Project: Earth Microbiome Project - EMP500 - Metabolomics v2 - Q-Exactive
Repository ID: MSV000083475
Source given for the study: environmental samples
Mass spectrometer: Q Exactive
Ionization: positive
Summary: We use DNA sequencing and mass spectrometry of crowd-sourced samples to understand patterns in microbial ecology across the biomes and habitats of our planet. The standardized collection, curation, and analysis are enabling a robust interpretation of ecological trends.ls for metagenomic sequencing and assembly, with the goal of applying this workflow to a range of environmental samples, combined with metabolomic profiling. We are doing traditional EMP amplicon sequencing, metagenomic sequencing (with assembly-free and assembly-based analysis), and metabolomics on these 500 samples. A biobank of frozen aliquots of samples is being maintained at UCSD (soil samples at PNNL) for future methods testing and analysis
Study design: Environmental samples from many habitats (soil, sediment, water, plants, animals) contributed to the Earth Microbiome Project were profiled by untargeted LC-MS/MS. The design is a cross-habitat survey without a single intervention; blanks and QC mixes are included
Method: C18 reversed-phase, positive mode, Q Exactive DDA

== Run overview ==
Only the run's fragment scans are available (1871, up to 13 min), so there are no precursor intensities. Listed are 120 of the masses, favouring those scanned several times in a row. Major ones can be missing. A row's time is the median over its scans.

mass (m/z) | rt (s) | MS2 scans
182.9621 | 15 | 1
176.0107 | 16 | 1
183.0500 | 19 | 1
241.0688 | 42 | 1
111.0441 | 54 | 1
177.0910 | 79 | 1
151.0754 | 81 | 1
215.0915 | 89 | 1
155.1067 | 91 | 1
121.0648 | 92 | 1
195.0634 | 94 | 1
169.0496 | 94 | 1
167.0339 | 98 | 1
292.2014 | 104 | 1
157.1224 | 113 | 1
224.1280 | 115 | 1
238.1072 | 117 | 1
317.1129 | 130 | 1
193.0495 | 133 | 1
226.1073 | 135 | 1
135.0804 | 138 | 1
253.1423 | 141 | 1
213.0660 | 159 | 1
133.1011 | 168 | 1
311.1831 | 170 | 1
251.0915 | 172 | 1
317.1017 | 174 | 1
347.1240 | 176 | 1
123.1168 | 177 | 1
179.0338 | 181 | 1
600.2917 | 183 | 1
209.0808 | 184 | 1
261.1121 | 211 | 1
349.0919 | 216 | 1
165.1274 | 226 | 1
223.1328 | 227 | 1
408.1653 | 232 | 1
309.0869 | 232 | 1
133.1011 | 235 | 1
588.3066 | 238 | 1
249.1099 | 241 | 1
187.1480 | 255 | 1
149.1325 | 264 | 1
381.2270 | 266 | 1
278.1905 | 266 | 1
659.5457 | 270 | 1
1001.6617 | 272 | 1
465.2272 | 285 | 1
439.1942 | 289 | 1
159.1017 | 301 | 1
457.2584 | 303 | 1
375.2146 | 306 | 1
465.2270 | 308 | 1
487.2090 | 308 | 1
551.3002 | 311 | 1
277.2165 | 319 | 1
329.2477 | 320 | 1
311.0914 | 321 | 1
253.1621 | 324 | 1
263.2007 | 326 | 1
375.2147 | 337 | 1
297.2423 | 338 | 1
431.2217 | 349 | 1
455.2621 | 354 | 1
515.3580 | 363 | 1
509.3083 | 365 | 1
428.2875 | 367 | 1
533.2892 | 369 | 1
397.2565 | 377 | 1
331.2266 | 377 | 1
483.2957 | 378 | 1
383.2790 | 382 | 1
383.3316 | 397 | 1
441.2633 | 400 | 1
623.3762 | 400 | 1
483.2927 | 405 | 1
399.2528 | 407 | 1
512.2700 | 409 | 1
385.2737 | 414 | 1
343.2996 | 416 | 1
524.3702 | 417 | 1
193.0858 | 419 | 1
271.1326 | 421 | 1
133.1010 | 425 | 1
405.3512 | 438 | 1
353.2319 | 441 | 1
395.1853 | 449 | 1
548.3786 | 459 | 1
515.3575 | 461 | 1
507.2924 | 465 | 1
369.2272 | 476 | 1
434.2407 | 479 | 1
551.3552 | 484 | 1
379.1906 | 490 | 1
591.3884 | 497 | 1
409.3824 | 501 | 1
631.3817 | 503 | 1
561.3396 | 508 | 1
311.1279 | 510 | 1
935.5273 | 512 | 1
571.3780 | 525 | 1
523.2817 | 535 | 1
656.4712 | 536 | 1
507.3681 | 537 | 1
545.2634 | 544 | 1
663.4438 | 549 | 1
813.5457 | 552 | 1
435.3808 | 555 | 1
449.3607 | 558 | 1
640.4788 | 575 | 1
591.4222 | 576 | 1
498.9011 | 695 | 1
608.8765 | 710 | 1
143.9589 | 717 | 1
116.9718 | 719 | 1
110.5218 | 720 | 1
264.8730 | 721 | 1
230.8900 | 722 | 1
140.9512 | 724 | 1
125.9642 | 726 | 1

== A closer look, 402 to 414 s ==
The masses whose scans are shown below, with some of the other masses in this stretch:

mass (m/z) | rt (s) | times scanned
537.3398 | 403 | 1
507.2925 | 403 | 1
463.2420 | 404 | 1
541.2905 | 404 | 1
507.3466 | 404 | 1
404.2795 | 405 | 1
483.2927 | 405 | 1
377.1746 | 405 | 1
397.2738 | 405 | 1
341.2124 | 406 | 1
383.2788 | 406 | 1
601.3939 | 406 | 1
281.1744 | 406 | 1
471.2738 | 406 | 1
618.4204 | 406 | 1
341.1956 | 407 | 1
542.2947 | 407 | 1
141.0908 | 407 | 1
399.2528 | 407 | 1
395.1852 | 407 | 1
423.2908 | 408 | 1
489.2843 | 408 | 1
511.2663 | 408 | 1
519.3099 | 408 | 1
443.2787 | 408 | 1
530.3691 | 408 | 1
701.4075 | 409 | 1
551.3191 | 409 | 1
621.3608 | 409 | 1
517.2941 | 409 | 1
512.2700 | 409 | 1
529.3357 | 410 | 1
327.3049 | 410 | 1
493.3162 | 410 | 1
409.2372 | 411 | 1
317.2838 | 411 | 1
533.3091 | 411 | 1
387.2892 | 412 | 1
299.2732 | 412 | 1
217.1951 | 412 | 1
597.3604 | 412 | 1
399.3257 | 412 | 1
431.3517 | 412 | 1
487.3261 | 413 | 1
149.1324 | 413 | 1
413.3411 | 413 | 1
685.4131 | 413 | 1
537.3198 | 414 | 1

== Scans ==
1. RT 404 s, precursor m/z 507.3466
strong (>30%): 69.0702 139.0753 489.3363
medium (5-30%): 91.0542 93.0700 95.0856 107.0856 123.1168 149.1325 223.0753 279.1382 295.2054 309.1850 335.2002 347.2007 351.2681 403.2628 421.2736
Ion formula C33H47O4+; adduct and structure open.
Peak assignments: 489.3363 C33H45O3+ loss of H2O | 421.2736 C28H37O3+ loss of C5H10O | 403.2628 C28H35O2+ | 351.2681 C25H35O+ | 347.2007 C24H27O2+ | 335.2002 C23H27O2+ | 309.1850 C21H25O2+ | 295.2054 C21H27O+ | 279.1382 C19H19O2+ | 223.0753 C15H11O2+ | 149.1325 C11H17+ | 139.0753 C8H11O2+ | 123.1168 C9H15+ | 107.0856 C8H11+ | 95.0856 C7H11+ | 93.0700 C7H9+ | 91.0542 C7H7+ | 69.0702 C5H9+

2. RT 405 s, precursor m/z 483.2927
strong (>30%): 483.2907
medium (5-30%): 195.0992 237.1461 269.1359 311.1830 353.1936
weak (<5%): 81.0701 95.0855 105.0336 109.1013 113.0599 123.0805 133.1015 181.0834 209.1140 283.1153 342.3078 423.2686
Likely formula C24H44O8 ([M+Na]+, ion C24H44NaO8+). A better scan would help confirm this.
Peak assignments: 483.2907 precursor | 353.1936 C17H30NaO6+ | 311.1830 C15H28NaO5+ | 283.1153 C12H20NaO6+ | 269.1359 C12H22NaO5+ | 237.1461 C12H22NaO3+ | 209.1140 C10H18NaO3+ | 195.0992 C9H16NaO3+ | 181.0834 C8H14NaO3+ | 133.1015 C10H13+ | 123.0805 C8H11O+ | 113.0599 C6H9O2+ | 109.1013 C8H13+ | 105.0336 C7H5O+ | 95.0855 C7H11+ | 81.0701 C6H9+

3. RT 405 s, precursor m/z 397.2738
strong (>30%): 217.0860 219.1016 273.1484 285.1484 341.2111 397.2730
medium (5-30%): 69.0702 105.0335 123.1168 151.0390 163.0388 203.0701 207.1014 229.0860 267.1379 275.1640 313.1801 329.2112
Tentative composition C26H37O3+.
Peak assignments: 397.2730 precursor | 341.2111 C22H29O3+ loss of C4H8 | 329.2112 C21H29O3+ loss of C5H8 | 313.1801 C20H25O3+ loss of C6H12 | 285.1484 C18H21O3+ | 275.1640 C17H23O3+ | 273.1484 C17H21O3+ | 267.1379 C18H19O2+ | 229.0860 C14H13O3+ | 219.1016 C13H15O3+ | 217.0860 C13H13O3+ | 207.1014 C12H15O3+ | 203.0701 C12H11O3+ | 163.0388 C9H7O3+ | 151.0390 C8H7O3+ | 123.1168 C9H15+ | 105.0335 C7H5O+ | 69.0702 C5H9+

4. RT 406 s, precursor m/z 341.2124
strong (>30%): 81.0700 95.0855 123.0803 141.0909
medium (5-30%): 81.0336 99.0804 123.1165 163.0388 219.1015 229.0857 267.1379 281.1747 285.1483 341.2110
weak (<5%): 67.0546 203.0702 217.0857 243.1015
Fragments with one fitting formula: 141.0909 C8H13O2+, 123.1165 C9H15+, 123.0803 C8H11O+, 99.0804 C6H11O+, 95.0855 C7H11+, 81.0700 C6H9+, 81.0336 C5H5O+. No formula scored well. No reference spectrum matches.

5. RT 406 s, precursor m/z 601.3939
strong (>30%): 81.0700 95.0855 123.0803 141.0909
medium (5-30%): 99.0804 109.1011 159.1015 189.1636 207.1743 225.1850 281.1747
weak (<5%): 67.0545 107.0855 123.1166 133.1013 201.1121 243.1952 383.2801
Tentative composition C32H57O10+.
Peak assignments: 281.1747 C16H25O4+ | 225.1850 C14H25O2+ | 207.1743 C14H23O+ | 189.1636 C14H21+ | 159.1015 C8H15O3+ | 141.0909 C8H13O2+ | 133.1013 C10H13+ | 123.1166 C9H15+ | 123.0803 C8H11O+ | 109.1011 C8H13+ | 99.0804 C6H11O+ | 95.0855 C7H11+ | 81.0700 C6H9+ | 67.0545 C5H7+

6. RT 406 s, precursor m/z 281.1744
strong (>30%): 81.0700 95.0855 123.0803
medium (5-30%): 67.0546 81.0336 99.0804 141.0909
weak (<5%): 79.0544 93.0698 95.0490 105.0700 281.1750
Ion formula C16H25O4+; adduct and structure open.
Peak assignments: 281.1750 precursor | 141.0909 C8H13O2+ | 123.0803 C8H11O+ | 99.0804 C6H11O+ | 95.0855 C7H11+ | 81.0700 C6H9+ | 81.0336 C5H5O+ | 67.0546 C5H7+

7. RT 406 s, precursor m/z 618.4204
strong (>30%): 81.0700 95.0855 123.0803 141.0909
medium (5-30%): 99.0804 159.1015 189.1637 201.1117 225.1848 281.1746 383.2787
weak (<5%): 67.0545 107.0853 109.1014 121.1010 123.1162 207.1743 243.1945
Tentative composition C32H60NO10+.
Peak assignments: 383.2787 C22H39O5+ | 281.1746 C16H25O4+ | 243.1945 C14H27O3+ | 225.1848 C14H25O2+ | 207.1743 C14H23O+ | 201.1117 C10H17O4+ | 189.1637 C14H21+ | 159.1015 C8H15O3+ | 141.0909 C8H13O2+ | 123.0803 C8H11O+ | 99.0804 C6H11O+ | 95.0855 C7H11+ | 81.0700 C6H9+

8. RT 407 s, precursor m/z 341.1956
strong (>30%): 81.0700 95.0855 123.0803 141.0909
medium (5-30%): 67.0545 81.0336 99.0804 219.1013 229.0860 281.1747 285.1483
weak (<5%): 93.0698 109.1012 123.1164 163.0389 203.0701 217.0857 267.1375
Ion formula C18H29O6+; adduct and structure open.
Peak assignments: 281.1747 C16H25O4+ loss of C2H4O2 | 163.0389 C9H7O3+ | 141.0909 C8H13O2+ | 123.0803 C8H11O+ | 99.0804 C6H11O+ | 95.0855 C7H11+ | 81.0700 C6H9+ | 81.0336 C5H5O+ | 67.0545 C5H7+

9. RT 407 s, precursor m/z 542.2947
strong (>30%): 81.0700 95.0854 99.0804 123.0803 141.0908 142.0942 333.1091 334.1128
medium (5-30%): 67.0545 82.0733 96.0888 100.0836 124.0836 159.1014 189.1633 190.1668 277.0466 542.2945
Fragments with one fitting formula: 159.1014 C8H15O3+, 141.0908 C8H13O2+, 123.0803 C8H11O+, 99.0804 C6H11O+, 95.0854 C7H11+, 81.0700 C6H9+, 67.0545 C5H7+. No formula scored well. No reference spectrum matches.

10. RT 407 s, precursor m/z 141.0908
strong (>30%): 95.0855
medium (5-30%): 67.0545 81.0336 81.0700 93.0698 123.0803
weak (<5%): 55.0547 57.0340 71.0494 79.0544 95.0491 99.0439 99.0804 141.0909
Ion formula C8H13O2+; adduct and structure open.
Peak assignments: 141.0909 precursor | 123.0803 C8H11O+ loss of H2O | 95.0855 C7H11+ loss of CH2O2 | 93.0698 C7H9+ loss of CH4O2 | 81.0700 C6H9+ loss of C2H4O2 | 81.0336 C5H5O+ loss of C3H8O | 67.0545 C5H7+ loss of C3H6O2 | 55.0547 C4H7+ loss of C4H6O2

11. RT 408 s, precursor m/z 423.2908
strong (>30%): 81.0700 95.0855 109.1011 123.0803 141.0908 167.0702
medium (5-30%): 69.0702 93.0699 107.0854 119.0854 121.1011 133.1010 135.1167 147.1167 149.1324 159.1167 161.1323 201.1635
Ion formula C28H39O3+; adduct and structure open.
Peak assignments: 201.1635 C15H21+ | 167.0702 C9H11O3+ | 161.1323 C12H17+ | 159.1167 C12H15+ | 149.1324 C11H17+ | 147.1167 C11H15+ | 141.0908 C8H13O2+ | 135.1167 C10H15+ | 133.1010 C10H13+ | 123.0803 C8H11O+ | 119.0854 C9H11+ | 109.1011 C8H13+ | 107.0854 C8H11+ | 95.0855 C7H11+ | 93.0699 C7H9+ | 81.0700 C6H9+ | 69.0702 C5H9+

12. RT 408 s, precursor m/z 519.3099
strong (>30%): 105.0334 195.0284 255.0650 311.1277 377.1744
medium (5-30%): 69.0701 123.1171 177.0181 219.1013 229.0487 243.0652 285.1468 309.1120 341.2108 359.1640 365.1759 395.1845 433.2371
Likely formula C33H42O5 ([M+H]+, ion C33H43O5+).
Peak assignments: 433.2371 C28H33O4+ loss of C5H10O | 395.1845 C24H27O5+ | 377.1744 C24H25O4+ | 365.1759 C23H25O4+ | 359.1640 C24H23O3+ | 341.2108 C22H29O3+ | 311.1277 C19H19O4+ | 309.1120 C19H17O4+ | 255.0650 C15H11O4+ | 243.0652 C14H11O4+ | 229.0487 C13H9O4+ | 219.1013 C13H15O3+ | 195.0284 C9H7O5+ | 177.0181 C9H5O4+ | 123.1171 C9H15+ | 105.0334 C7H5O+ | 69.0701 C5H9+

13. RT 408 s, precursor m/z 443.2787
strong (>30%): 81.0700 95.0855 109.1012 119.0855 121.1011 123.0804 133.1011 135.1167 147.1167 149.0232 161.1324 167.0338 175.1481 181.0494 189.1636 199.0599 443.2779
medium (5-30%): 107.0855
Tentative composition C27H39O5+.
Peak assignments: 443.2779 precursor | 199.0599 C9H11O5+ | 189.1636 C14H21+ | 181.0494 C9H9O4+ | 175.1481 C13H19+ | 167.0338 C8H7O4+ | 161.1324 C12H17+ | 149.0232 C8H5O3+ | 147.1167 C11H15+ | 135.1167 C10H15+ | 133.1011 C10H13+ | 123.0804 C8H11O+ | 119.0855 C9H11+ | 109.1012 C8H13+ | 107.0855 C8H11+ | 95.0855 C7H11+ | 81.0700 C6H9+

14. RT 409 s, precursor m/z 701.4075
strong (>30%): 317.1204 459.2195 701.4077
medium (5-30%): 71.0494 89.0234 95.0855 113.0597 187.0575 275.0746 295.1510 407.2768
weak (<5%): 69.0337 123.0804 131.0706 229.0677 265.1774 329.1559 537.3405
Fragments with one fitting formula: 113.0597 C6H9O2+, 95.0855 C7H11+, 89.0234 C3H5O3+, 71.0494 C4H7O+. Ranked ion formulas (unconfirmed): C34H62NaO13+, score 0.18. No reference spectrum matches.

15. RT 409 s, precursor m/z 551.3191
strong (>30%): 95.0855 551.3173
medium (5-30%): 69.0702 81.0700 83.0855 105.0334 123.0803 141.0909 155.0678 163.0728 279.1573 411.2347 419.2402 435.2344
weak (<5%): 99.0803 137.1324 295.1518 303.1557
Fragments with one fitting formula: 141.0909 C8H13O2+, 137.1324 C10H17+, 123.0803 C8H11O+, 99.0803 C6H11O+, 95.0855 C7H11+, 83.0855 C6H11+, 81.0700 C6H9+, 69.0702 C5H9+. Ranked ion formulas (unconfirmed): C28H48NaO9+, score 0.29. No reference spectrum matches.

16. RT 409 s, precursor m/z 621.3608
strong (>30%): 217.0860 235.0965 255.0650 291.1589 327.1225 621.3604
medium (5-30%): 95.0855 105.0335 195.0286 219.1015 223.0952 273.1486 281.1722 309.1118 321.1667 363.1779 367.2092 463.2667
Fragments with one fitting formula: 95.0855 C7H11+. Ranked ion formulas (unconfirmed): C32H54NaO10+, score 0.17. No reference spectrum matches.

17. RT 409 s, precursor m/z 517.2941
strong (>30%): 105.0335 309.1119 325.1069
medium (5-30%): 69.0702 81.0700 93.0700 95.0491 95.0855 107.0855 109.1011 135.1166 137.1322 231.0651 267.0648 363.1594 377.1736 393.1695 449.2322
Likely formula C33H40O5 ([M+H]+, ion C33H41O5+).
Peak assignments: 449.2322 C28H33O5+ loss of C5H8 | 393.1695 C24H25O5+ | 377.1736 C24H25O4+ | 363.1594 C23H23O4+ | 325.1069 C19H17O5+ | 309.1119 C19H17O4+ | 267.0648 C16H11O4+ | 231.0651 C13H11O4+ | 137.1322 C10H17+ | 135.1166 C10H15+ | 109.1011 C8H13+ | 107.0855 C8H11+ | 105.0335 C7H5O+ | 95.0855 C7H11+ | 95.0491 C6H7O+ | 93.0700 C7H9+ | 81.0700 C6H9+ | 69.0702 C5H9+

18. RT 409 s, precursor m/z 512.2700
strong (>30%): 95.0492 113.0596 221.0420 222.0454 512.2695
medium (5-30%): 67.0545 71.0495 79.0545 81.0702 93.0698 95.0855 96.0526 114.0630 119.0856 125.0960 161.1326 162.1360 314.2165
Fragments with one fitting formula: 161.1326 C12H17+, 125.0960 C8H13O+, 119.0856 C9H11+, 113.0596 C6H9O2+, 95.0855 C7H11+, 95.0492 C6H7O+, 93.0698 C7H9+, 81.0702 C6H9+, 79.0545 C6H7+, 71.0495 C4H7O+, 67.0545 C5H7+. No formula scored well. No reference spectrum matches.

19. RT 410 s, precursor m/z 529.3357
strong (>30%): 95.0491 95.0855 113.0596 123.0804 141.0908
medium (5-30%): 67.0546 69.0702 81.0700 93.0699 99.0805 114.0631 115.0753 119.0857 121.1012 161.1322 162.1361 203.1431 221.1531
Fragments with one fitting formula: 161.1322 C12H17+, 141.0908 C8H13O2+, 123.0804 C8H11O+, 119.0857 C9H11+, 115.0753 C6H11O2+, 113.0596 C6H9O2+, 99.0805 C6H11O+, 95.0855 C7H11+, 95.0491 C6H7O+, 93.0699 C7H9+, 81.0700 C6H9+, 69.0702 C5H9+, 67.0546 C5H7+. Ranked ion formulas (unconfirmed): C28H49O9+, score 0.22. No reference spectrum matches.

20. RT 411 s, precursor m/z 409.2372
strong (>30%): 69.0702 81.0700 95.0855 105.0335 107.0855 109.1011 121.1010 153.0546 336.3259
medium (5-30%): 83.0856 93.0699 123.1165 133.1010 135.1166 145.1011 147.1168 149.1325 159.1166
Tentative composition C26H33O4+. Another ion of the same compound would help confirm this.
Peak assignments: 159.1166 C12H15+ | 153.0546 C8H9O3+ | 149.1325 C11H17+ | 147.1168 C11H15+ | 145.1011 C11H13+ | 135.1166 C10H15+ | 133.1010 C10H13+ | 123.1165 C9H15+ | 109.1011 C8H13+ | 107.0855 C8H11+ | 105.0335 C7H5O+ | 95.0855 C7H11+ | 93.0699 C7H9+ | 83.0856 C6H11+ | 81.0700 C6H9+ | 69.0702 C5H9+

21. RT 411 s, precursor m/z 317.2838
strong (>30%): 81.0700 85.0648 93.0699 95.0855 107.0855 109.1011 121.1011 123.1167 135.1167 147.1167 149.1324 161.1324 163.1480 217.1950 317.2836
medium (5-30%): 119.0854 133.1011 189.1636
Ion formula C22H37O+; adduct and structure open.
Peak assignments: 317.2836 precursor | 217.1950 C16H25+ | 189.1636 C14H21+ | 163.1480 C12H19+ | 161.1324 C12H17+ | 149.1324 C11H17+ | 147.1167 C11H15+ | 135.1167 C10H15+ | 133.1011 C10H13+ | 123.1167 C9H15+ | 119.0854 C9H11+ | 109.1011 C8H13+ | 107.0855 C8H11+ | 95.0855 C7H11+ | 93.0699 C7H9+ | 85.0648 C5H9O+ | 81.0700 C6H9+

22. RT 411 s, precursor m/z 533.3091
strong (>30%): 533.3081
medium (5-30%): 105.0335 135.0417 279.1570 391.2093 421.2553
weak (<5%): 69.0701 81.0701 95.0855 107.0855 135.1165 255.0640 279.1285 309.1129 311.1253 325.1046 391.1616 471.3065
Tentative composition C30H45O8+. A better scan would help confirm this.

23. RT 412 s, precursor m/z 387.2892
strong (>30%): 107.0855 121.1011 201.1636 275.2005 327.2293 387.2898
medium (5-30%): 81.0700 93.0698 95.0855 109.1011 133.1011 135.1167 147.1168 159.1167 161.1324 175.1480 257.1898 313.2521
Ion formula C25H39O3+; adduct and structure open.
Peak assignments: 387.2898 precursor | 313.2521 C22H33O+ loss of C3H6O2 | 275.2005 C18H27O2+ | 257.1898 C18H25O+ | 201.1636 C15H21+ | 175.1480 C13H19+ | 161.1324 C12H17+ | 159.1167 C12H15+ | 147.1168 C11H15+ | 135.1167 C10H15+ | 133.1011 C10H13+ | 109.1011 C8H13+ | 107.0855 C8H11+ | 95.0855 C7H11+ | 93.0698 C7H9+ | 81.0700 C6H9+

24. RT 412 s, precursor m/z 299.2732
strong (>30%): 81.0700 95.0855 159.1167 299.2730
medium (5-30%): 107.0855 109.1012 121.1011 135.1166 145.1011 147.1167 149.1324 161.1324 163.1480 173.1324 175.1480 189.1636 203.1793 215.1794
Ion formula C22H35+; adduct and structure open.
Peak assignments: 299.2730 precursor | 215.1794 C16H23+ loss of C6H12 | 203.1793 C15H23+ loss of C7H12 | 189.1636 C14H21+ | 175.1480 C13H19+ | 173.1324 C13H17+ | 163.1480 C12H19+ | 161.1324 C12H17+ | 159.1167 C12H15+ | 149.1324 C11H17+ | 147.1167 C11H15+ | 145.1011 C11H13+ | 135.1166 C10H15+ | 109.1012 C8H13+ | 107.0855 C8H11+ | 95.0855 C7H11+ | 81.0700 C6H9+

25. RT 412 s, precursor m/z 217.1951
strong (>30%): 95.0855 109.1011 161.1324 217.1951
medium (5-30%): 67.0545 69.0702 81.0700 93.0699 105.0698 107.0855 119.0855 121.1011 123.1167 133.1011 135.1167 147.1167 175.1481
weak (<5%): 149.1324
Ion formula C16H25+; adduct and structure open.
Peak assignments: 217.1951 precursor | 175.1481 C13H19+ loss of C3H6 | 161.1324 C12H17+ loss of C4H8 | 149.1324 C11H17+ loss of C5H8 | 147.1167 C11H15+ loss of C5H10 | 135.1167 C10H15+ loss of C6H10 | 133.1011 C10H13+ loss of C6H12 | 123.1167 C9H15+ loss of C7H10 | 119.0855 C9H11+ loss of C7H14 | 109.1011 C8H13+ | 107.0855 C8H11+ | 105.0698 C8H9+ | 95.0855 C7H11+ | 93.0699 C7H9+ | 81.0700 C6H9+ | 69.0702 C5H9+ | 67.0545 C5H7+

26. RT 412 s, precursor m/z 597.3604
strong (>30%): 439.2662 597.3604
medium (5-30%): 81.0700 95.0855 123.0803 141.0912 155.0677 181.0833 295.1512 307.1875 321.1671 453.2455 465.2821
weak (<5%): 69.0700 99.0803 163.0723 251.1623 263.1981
Tentative composition C30H54NaO10+. Another ion of the same compound would help confirm this.
Peak assignments: 597.3604 precursor | 465.2821 C24H42NaO7+ | 453.2455 C22H38NaO8+ | 439.2662 C22H40NaO7+ | 321.1671 C16H26NaO5+ | 307.1875 C16H28NaO4+ | 295.1512 C14H24NaO5+ | 251.1623 C13H24NaO3+ | 181.0833 C8H14NaO3+ | 163.0723 C8H12NaO2+ | 155.0677 C6H12NaO3+ | 141.0912 C8H13O2+ | 123.0803 C8H11O+ | 99.0803 C6H11O+ | 95.0855 C7H11+ | 81.0700 C6H9+

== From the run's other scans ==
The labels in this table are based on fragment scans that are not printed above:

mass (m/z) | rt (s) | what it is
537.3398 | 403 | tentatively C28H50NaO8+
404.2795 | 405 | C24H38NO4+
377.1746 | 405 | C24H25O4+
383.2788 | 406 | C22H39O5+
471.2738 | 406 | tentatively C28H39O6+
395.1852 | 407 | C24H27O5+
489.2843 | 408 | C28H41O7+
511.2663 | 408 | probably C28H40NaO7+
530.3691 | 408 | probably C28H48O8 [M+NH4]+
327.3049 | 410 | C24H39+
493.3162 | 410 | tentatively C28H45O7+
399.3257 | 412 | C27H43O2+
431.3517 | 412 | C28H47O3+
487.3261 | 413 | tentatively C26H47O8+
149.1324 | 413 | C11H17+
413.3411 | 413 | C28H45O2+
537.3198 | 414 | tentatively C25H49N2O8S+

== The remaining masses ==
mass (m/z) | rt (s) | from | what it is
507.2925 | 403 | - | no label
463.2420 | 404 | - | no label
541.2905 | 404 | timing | probably [M+Na]+ of the molecule that gives 519.3099 (C33H42O5)
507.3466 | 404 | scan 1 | C33H47O4+
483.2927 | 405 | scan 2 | probably C24H44O8 [M+Na]+
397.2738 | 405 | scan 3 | tentatively C26H37O3+
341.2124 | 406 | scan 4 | no label
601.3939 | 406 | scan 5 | tentatively C32H57O10+
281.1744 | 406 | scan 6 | C16H25O4+
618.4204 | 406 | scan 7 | tentatively C32H60NO10+
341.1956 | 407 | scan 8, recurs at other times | C18H29O6+ (perhaps background, or a peak's tail)
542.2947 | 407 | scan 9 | no label
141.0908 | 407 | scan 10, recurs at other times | C8H13O2+ (perhaps background, or a peak's tail)
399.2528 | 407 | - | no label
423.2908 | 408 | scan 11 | C28H39O3+
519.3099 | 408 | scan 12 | probably C33H42O5 [M+H]+
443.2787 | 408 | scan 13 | tentatively C27H39O5+
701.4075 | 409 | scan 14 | no label
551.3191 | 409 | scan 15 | no label
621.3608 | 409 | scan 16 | no label
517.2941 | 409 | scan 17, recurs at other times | probably C33H40O5 [M+H]+ (perhaps background, or a peak's tail)
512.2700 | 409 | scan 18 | no label
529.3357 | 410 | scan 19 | no label
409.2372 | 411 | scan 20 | tentatively C26H33O4+
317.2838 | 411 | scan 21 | C22H37O+
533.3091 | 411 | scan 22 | tentatively C30H45O8+
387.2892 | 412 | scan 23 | C25H39O3+
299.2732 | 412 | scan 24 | C22H35+
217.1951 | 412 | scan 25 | C16H25+
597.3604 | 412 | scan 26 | tentatively C30H54NaO10+
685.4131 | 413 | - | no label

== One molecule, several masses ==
- At 408 s, 2 masses probably come from one molecule, C33H42O5: 519.3099 [M+H]+ and 541.2905 [M+Na]+.